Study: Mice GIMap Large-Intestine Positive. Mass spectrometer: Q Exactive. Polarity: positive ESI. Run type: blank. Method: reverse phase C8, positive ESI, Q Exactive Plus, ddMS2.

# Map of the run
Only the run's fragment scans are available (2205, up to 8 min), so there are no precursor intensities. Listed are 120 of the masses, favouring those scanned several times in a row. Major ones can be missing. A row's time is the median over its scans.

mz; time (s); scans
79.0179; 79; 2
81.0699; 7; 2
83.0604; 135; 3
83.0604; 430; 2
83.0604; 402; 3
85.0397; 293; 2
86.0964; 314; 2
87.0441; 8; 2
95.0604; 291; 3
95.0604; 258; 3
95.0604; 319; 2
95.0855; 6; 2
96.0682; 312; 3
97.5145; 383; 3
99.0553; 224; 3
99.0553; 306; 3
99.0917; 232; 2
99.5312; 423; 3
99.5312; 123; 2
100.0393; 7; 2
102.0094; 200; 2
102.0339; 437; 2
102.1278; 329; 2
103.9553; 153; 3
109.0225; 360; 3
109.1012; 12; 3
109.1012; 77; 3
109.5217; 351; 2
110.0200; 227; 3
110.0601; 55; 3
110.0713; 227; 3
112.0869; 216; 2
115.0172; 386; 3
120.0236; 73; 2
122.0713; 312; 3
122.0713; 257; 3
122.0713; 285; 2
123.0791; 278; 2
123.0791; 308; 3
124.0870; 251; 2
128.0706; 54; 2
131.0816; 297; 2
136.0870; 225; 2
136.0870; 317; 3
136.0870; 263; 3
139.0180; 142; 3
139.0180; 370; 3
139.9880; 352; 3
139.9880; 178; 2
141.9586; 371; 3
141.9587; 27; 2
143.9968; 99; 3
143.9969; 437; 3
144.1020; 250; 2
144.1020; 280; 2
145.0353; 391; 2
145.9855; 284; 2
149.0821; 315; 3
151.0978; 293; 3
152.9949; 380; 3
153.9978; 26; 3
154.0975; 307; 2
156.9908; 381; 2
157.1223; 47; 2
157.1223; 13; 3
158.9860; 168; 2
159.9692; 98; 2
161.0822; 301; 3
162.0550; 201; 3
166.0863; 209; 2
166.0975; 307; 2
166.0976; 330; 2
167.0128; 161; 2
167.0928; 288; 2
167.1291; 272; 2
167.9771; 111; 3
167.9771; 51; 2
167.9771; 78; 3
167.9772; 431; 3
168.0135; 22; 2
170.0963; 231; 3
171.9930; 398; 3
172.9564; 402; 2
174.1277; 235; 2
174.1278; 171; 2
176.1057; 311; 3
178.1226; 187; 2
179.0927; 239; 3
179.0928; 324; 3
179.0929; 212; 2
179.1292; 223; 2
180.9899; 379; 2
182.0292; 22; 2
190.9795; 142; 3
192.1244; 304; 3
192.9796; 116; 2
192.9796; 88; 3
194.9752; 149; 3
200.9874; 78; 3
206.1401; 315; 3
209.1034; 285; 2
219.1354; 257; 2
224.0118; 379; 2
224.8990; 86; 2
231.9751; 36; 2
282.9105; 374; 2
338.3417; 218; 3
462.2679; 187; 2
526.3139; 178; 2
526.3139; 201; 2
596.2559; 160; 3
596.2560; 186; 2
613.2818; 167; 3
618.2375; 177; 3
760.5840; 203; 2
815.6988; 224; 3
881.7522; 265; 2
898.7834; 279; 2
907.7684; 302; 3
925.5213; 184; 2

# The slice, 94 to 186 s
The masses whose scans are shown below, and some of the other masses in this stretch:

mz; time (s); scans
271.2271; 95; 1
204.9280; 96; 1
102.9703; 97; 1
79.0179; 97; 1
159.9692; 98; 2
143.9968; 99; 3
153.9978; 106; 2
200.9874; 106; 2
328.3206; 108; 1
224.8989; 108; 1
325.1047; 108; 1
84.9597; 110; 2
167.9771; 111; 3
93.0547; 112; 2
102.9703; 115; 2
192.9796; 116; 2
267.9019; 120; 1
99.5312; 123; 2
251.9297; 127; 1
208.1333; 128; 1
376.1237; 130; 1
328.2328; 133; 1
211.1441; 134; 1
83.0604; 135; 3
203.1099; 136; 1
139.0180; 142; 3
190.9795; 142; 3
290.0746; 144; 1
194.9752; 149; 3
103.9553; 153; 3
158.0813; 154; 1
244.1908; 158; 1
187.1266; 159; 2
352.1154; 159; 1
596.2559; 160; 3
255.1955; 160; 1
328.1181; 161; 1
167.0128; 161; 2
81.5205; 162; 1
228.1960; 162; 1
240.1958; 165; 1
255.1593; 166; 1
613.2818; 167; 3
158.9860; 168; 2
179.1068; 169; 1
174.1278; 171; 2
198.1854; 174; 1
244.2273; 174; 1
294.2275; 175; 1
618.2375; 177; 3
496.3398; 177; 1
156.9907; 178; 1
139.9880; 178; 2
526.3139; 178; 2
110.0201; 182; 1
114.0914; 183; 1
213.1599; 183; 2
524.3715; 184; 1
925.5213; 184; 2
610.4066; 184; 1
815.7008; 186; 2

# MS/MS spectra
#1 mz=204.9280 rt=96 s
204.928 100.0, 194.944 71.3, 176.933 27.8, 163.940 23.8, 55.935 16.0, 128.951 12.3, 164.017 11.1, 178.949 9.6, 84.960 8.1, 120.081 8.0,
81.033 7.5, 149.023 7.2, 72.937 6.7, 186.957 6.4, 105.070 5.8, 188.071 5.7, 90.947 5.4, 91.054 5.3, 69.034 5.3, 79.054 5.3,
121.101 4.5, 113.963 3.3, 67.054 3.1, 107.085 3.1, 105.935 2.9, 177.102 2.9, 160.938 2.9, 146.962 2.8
Mass differences fit CO to 176.933. No formula scored well. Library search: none.

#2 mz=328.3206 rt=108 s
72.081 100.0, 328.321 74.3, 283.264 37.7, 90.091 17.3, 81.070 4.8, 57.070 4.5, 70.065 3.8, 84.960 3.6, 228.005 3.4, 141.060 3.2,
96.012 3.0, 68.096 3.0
Likely formula C20H41NO2 ([M+H]+, ion C20H42NO2+). Confidence 0.97.
Peak formulas, by exact mass: 57.070: C4H9+; 72.081: C4H10N+; 81.070: C6H9+; 90.091: C4H12NO+; 283.264: C18H35O2+ (loss of C2H7N); 328.321: precursor
Structure candidates for C20H41NO2 [M+H]+, most likely first: 2-(dimethylamino)ethyl hexadecanoate, CCCCCCCCCCCCCCCC(=O)OCCN(C)C (0.16); 1-(dimethylamino)ethyl hexadecanoate, CCCCCCCCCCCCCCCC(=O)OC(C)N(C)C (0.09); not listed (0.75)

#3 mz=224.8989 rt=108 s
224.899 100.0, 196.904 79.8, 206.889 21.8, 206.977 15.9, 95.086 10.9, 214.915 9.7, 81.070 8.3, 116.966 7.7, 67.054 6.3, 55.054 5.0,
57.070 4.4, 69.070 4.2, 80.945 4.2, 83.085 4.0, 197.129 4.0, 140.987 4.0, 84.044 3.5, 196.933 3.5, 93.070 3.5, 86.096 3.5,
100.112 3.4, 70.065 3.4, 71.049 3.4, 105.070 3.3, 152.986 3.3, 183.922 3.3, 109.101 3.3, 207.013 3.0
Mass differences fit H2O to 206.889, CO to 196.904. No formula scored well. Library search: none.

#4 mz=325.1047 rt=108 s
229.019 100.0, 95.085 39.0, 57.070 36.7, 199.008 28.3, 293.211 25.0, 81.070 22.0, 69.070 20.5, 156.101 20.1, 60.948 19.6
Tentative composition C14H22KO6+. Another ion of the same compound would help confirm this.

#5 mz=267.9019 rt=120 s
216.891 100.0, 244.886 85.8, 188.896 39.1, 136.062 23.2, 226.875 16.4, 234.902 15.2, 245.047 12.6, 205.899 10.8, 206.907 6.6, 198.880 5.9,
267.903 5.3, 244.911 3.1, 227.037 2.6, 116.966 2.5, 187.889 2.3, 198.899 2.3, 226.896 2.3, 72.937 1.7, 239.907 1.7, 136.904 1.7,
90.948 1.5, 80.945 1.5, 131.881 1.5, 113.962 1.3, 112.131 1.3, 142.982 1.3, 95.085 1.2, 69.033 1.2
Reads as inorganic or metal-containing ion. Confidence 0.80.

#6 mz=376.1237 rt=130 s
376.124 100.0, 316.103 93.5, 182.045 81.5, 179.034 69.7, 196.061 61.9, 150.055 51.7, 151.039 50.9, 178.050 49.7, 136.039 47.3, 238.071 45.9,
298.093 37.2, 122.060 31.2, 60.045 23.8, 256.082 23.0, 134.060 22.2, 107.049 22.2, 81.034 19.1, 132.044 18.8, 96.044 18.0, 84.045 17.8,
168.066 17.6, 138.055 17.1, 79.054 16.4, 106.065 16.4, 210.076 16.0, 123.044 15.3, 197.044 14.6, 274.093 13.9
Composition C15H22NO10+; not identified further. Confidence 1.00.
Peak formulas, by exact mass: 60.045: C2H6NO+; 79.054: C6H7+; 81.034: C5H5O+; 84.045: C4H6NO+; 96.044: C5H6NO+; 106.065: C7H8N+; 107.049: C7H7O+; 122.060: C7H8NO+; 123.044: C7H7O2+; 132.044: C8H6NO+; 134.060: C8H8NO+; 136.039: C7H6NO2+; 138.055: C7H8NO2+; 150.055: C8H8NO2+; 151.039: C8H7O3+; 168.066: C8H10NO3+; 178.050: C9H8NO3+; 179.034: C9H7O4+; 182.045: C8H8NO4+; 196.061: C9H10NO4+; 197.044: C9H9O5+; 210.076: C10H12NO4+; 238.071: C11H12NO5+; 256.082: C11H14NO6+; 274.093: C11H16NO7+; 316.103: C13H18NO8+ (loss of C2H4O2); 376.124: precursor

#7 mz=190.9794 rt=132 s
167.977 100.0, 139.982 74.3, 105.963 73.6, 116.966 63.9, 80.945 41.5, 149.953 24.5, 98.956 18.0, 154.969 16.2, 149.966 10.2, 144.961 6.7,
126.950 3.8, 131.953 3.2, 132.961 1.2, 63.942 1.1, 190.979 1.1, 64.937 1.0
Reads as inorganic or metal-containing ion. Confidence 0.80.

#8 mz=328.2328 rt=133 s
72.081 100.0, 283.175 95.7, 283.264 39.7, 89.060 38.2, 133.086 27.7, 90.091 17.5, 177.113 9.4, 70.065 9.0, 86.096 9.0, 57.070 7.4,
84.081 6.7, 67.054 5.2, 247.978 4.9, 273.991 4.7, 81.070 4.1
Tentative composition C14H34NO7+. Confidence 0.88. Likely class: Organooxygen compounds. This scan alone may not settle the call.
Peak formulas, by exact mass: 57.070: C4H9+; 67.054: C5H7+; 81.070: C6H9+; 89.060: C4H9O2+; 133.086: C6H13O3+; 177.113: C8H17O4+; 283.175: C12H27O7+ (loss of C2H7N)

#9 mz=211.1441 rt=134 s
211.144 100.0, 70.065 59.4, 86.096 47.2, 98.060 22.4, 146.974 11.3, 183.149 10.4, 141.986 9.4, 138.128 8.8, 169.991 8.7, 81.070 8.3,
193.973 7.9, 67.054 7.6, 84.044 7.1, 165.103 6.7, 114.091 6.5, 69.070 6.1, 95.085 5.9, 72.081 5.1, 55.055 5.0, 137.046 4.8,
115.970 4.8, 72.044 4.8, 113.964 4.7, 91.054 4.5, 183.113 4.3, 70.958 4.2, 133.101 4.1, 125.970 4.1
Level 3: C11H18N2O2 | [M+H]+ | Cyclo(proline-leucine) or isomer | CC(C)CC1NC(=O)C2CCCN2C1=O.
Peak formulas, by exact mass: 70.065: C4H8N+; 72.044: C3H6NO+; 86.096: C5H12N+; 98.060: C5H8NO+; 114.091: C6H12NO+ (loss of C5H7NO); 138.128: C9H16N+ (loss of C2H3NO2); 183.149: C10H19N2O+ (loss of CO); 211.144: precursor

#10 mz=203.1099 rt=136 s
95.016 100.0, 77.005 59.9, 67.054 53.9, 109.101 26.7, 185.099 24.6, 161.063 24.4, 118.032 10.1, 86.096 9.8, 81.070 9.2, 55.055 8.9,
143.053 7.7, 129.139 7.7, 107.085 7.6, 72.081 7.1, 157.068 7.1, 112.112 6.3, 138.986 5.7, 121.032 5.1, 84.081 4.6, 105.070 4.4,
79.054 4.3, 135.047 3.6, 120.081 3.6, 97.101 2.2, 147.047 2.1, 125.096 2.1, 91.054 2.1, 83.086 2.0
Composition C10H19O2S+; not identified further. Confidence 0.98.
Peak formulas, by exact mass: 55.055: C4H7+; 67.054: C5H7+; 77.005: C2H5OS+; 79.054: C6H7+; 81.070: C6H9+; 95.016: C2H7O2S+; 105.070: C8H9+; 107.085: C8H11+; 109.101: C8H13+ (loss of C2H6O2S); 121.032: C4H9O2S+ (loss of C6H10); 143.053: C7H11OS+ (loss of C3H8O); 157.068: C8H13OS+ (loss of C2H6O); 161.063: C7H13O2S+ (loss of C3H6); 185.099: C10H17OS+ (loss of H2O)

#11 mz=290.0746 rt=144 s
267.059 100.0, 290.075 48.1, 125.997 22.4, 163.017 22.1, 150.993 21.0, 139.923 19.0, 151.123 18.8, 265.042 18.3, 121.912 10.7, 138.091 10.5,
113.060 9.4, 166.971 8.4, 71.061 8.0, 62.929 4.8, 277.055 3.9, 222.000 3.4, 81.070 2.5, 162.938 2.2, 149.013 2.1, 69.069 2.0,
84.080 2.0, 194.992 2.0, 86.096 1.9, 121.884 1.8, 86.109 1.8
Low-mass fragments fit 138.091 C8H12NO+, 113.060 C6H9O2+, 71.061 C3H7N2+. No formula scored well. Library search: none.

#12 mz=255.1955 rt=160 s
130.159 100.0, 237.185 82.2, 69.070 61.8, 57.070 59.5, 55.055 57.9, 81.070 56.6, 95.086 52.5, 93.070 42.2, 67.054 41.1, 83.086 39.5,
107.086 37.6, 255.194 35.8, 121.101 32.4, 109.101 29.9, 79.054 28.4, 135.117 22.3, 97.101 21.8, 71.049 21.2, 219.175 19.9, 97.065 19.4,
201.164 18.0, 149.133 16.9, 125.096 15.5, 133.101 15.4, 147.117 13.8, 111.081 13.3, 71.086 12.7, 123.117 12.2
Composition C15H27O3+; not identified further. Confidence 0.98.
Peak formulas, by exact mass: 55.055: C4H7+; 57.070: C4H9+; 67.054: C5H7+; 69.070: C5H9+; 71.049: C4H7O+; 71.086: C5H11+; 79.054: C6H7+; 81.070: C6H9+; 83.086: C6H11+; 93.070: C7H9+; 95.086: C7H11+; 97.065: C6H9O+; 97.101: C7H13+; 107.086: C8H11+; 109.101: C8H13+; 111.081: C7H11O+; 121.101: C9H13+; 123.117: C9H15+; 125.096: C8H13O+; 133.101: C10H13+; 135.117: C10H15+; 149.133: C11H17+; 201.164: C15H21+ (loss of 3 H2O); 219.175: C15H23O+ (loss of 2 H2O); 237.185: C15H25O2+ (loss of H2O); 255.194: precursor

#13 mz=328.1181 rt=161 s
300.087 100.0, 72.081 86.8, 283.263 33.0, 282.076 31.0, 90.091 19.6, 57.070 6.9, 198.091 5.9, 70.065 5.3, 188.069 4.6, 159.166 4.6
Mass differences fit C2H4 to 300.087, C2H6O to 282.076. Low-mass fragments fit 90.091 C4H12NO+, 72.081 C4H10N+, 70.065 C4H8N+, 57.070 C4H9+. No formula scored well. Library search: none.

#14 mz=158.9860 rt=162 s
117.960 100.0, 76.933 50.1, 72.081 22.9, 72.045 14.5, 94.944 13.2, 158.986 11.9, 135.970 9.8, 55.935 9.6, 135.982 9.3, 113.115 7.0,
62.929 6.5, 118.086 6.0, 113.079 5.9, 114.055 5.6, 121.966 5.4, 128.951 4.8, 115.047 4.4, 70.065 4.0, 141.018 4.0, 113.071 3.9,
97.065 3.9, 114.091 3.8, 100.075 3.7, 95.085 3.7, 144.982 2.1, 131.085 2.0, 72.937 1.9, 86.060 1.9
Probably not a sample metabolite as such: chromium adduct ion, CrC3H6N3Na+. Confidence 0.72.

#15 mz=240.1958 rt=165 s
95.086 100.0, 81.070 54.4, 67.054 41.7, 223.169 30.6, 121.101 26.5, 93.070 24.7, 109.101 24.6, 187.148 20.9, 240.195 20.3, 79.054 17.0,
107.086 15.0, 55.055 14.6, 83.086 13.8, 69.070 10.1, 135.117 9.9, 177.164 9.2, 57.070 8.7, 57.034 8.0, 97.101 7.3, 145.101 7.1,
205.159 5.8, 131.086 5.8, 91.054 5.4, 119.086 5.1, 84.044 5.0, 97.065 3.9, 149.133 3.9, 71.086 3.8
Composition C14H26NO2+; not identified further. Confidence 0.99.
Peak formulas, by exact mass: 55.055: C4H7+; 57.034: C3H5O+; 57.070: C4H9+; 67.054: C5H7+; 69.070: C5H9+; 79.054: C6H7+; 81.070: C6H9+; 83.086: C6H11+; 91.054: C7H7+; 93.070: C7H9+; 95.086: C7H11+; 97.101: C7H13+; 107.086: C8H11+; 109.101: C8H13+; 119.086: C9H11+; 121.101: C9H13+; 131.086: C10H11+; 135.117: C10H15+; 145.101: C11H13+; 177.164: C13H21+ (loss of CH5NO2); 187.148: C14H19+ (loss of 2 H2O + NH3); 205.159: C14H21O+ (loss of H2O + NH3); 223.169: C14H23O2+ (loss of NH3); 240.195: precursor

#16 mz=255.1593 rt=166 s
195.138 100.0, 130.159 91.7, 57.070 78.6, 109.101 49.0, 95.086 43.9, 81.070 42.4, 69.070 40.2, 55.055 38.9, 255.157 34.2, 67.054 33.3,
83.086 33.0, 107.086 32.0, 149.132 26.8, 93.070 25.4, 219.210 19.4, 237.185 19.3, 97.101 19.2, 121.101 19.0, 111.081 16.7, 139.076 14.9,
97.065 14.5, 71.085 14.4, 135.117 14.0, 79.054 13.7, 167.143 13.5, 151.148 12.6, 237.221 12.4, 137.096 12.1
Composition C14H23O4+; not identified further. Confidence 0.94.
Peak formulas, by exact mass: 55.055: C4H7+; 57.070: C4H9+; 67.054: C5H7+; 69.070: C5H9+; 71.085: C5H11+; 79.054: C6H7+; 81.070: C6H9+; 83.086: C6H11+; 93.070: C7H9+; 95.086: C7H11+; 97.065: C6H9O+; 97.101: C7H13+; 107.086: C8H11+; 109.101: C8H13+; 111.081: C7H11O+; 121.101: C9H13+; 135.117: C10H15+; 137.096: C9H13O+; 139.076: C8H11O2+; 149.132: C11H17+; 151.148: C11H19+; 167.143: C11H19O+ (loss of C3H4O3); 195.138: C12H19O2+ (loss of C2H4O2); 255.157: precursor

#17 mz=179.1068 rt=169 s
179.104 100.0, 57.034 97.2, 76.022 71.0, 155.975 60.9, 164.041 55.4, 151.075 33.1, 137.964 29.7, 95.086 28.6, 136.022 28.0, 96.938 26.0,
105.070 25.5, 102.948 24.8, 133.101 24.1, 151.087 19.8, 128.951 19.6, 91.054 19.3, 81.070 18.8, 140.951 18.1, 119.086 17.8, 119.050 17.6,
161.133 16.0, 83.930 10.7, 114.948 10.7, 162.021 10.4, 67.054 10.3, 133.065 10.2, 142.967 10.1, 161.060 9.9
Likely formula C11H14O2 ([M+H]+, ion C11H15O2+).

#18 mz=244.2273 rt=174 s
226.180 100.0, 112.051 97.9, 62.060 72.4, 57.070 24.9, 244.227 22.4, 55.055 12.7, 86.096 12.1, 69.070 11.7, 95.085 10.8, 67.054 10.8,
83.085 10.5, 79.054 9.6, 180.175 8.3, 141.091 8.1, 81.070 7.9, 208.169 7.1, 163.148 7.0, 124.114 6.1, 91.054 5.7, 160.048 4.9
NAE 12:0, C14H29NO2, [M+H]+; N-acylethanolamine by its class-specific fragments.
Peak formulas, by exact mass: 55.055: C4H7+; 57.070: C4H9+; 62.060: C2H8NO+; 67.054: C5H7+; 69.070: C5H9+; 79.054: C6H7+; 81.070: C6H9+; 83.085: C6H11+; 91.054: C7H7+; 95.085: C7H11+; 163.148: C12H19+; 180.175: C12H22N+; 244.227: precursor

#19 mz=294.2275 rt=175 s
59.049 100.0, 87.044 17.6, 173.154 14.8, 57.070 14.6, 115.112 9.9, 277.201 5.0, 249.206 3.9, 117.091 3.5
Likely formula C14H28O5 ([M+NH4]+, ion C14H32NO5+). Confidence 0.96.
Peak formulas, by exact mass: 57.070: C4H9+; 59.049: C3H7O+; 87.044: C4H7O2+; 115.112: C7H15O+; 173.154: C10H21O2+; 277.201: C14H29O5+ (loss of NH3)

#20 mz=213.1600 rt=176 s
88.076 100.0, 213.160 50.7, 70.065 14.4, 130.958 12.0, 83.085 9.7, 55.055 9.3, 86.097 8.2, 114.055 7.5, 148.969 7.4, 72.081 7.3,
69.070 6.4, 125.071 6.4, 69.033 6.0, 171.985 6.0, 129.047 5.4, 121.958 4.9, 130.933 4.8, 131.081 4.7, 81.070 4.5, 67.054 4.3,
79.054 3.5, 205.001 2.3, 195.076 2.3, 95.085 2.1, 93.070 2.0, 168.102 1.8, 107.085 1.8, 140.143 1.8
Likely formula C11H20N2O2 ([M+H]+, ion C11H21N2O2+). Confidence 0.91.
Peak formulas, by exact mass: 55.055: C4H7+; 67.054: C5H7+; 69.033: C4H5O+; 69.070: C5H9+; 70.065: C4H8N+; 72.081: C4H10N+; 81.070: C6H9+; 83.085: C6H11+; 86.097: C5H12N+; 88.076: C4H10NO+; 114.055: C5H8NO2+ (loss of C6H13N); 125.071: C6H9N2O+ (loss of C5H12O); 131.081: C5H11N2O2+ (loss of C6H10); 213.160: precursor

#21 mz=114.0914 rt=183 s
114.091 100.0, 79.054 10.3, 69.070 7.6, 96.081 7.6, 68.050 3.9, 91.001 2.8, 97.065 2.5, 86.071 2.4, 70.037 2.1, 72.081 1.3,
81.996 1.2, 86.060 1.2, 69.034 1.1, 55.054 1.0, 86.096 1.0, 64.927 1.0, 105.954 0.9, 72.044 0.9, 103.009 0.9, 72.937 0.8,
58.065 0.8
[M+H]+ of C6H11NO; best candidate, uncertain: Caprolactam, OC1=NCCCCC1. Confidence 0.65.
Peak formulas, by exact mass: 55.054: C4H7+ (loss of C2H5NO); 58.065: C3H8N+ (loss of C3H4O); 68.050: C4H6N+ (loss of C2H6O); 69.034: C4H5O+ (loss of C2H7N); 69.070: C5H9+ (loss of CH3NO); 72.044: C3H6NO+ (loss of C3H6); 72.081: C4H10N+ (loss of C2H2O); 79.054: C6H7+ (loss of H2O + NH3); 86.060: C4H8NO+ (loss of C2H4); 86.096: C5H12N+ (loss of CO); 96.081: C6H10N+ (loss of H2O); 97.065: C6H9O+ (loss of NH3); 114.091: precursor
Structure candidates, most likely first: Caprolactam, OC1=NCCCCC1 as [M+H]+ (0.65); Aminocaproic acid, NCCCCCC(=O)O as [M+H-H2O]+ (0.04); not listed (0.31)

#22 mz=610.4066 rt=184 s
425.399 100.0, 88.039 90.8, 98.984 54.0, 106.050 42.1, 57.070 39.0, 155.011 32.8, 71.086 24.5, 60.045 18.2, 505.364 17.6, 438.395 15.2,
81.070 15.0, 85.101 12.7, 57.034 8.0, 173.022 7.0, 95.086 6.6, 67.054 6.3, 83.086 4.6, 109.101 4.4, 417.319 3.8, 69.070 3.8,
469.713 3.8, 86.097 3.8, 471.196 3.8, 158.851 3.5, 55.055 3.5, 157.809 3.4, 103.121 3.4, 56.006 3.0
[M+H]+ of LPS 24:0, C30H60NO9P. Confidence 0.95.
Peak formulas, by exact mass: 57.034: C3H5O+; 57.070: C4H9+; 60.045: C2H6NO+; 67.054: C5H7+; 71.086: C5H11+; 81.070: C6H9+; 83.086: C6H11+; 85.101: C6H13+; 88.039: C3H6NO2+; 95.086: C7H11+; 98.984: H4O4P+; 106.050: C3H8NO3+; 109.101: C8H13+; 155.011: C3H8O5P+; 173.022: C3H10O6P+; 425.399: C27H53O3+; 438.395: C27H52NO3+; 505.364: C27H54O6P+

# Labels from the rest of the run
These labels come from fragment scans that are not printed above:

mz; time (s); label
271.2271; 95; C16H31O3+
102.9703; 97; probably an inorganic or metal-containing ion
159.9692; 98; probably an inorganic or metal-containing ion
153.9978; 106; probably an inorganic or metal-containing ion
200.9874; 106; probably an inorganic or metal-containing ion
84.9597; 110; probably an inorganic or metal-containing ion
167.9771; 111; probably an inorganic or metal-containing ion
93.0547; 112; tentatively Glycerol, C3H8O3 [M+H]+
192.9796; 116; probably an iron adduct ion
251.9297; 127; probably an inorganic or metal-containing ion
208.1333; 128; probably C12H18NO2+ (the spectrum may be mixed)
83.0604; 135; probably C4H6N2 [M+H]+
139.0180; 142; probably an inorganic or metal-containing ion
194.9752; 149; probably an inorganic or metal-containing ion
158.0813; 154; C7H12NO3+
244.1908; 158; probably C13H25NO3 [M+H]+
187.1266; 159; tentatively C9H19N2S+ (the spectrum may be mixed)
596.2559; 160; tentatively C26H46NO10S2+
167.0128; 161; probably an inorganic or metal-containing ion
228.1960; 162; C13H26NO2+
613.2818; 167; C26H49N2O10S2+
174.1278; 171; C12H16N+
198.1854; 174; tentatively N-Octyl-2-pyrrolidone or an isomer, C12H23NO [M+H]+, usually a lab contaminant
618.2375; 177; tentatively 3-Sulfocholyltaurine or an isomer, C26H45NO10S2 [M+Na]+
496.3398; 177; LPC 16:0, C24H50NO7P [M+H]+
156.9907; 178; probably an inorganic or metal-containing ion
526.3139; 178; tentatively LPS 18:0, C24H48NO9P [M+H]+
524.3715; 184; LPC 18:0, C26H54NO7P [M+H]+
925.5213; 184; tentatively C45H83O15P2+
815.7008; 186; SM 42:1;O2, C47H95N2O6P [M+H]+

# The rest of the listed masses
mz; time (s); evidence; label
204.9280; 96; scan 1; unknown
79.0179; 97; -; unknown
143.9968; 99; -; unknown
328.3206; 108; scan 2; probably C20H41NO2 [M+H]+
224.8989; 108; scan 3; unknown
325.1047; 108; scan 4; tentatively C14H22KO6+
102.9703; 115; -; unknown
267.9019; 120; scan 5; probably an inorganic or metal-containing ion
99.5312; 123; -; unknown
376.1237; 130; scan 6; C15H22NO10+
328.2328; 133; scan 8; tentatively C14H34NO7+
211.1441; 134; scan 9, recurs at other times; tentatively Cyclo(proline-leucine) or an isomer, C11H18N2O2 [M+H]+ (perhaps background, or a peak's tail)
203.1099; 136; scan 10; C10H19O2S+
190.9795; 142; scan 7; probably an inorganic or metal-containing ion
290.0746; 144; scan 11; unknown
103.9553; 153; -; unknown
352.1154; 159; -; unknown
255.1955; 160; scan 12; C15H27O3+
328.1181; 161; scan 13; unknown
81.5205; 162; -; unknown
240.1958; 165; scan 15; C14H26NO2+
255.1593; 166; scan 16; C14H23O4+
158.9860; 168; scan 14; probably a chromium adduct ion
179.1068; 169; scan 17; probably C11H14O2 [M+H]+
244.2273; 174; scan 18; NAE 12:0, C14H29NO2 [M+H]+
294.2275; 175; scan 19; probably C14H28O5 [M+NH4]+
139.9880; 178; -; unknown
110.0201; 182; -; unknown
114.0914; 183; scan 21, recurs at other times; tentatively Caprolactam, C6H11NO [M+H]+, usually a lab contaminant (perhaps background, or a peak's tail)
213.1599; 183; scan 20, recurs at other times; probably C11H20N2O2 [M+H]+ (perhaps background, or a peak's tail)
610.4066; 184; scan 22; LPS 24:0, C30H60NO9P [M+H]+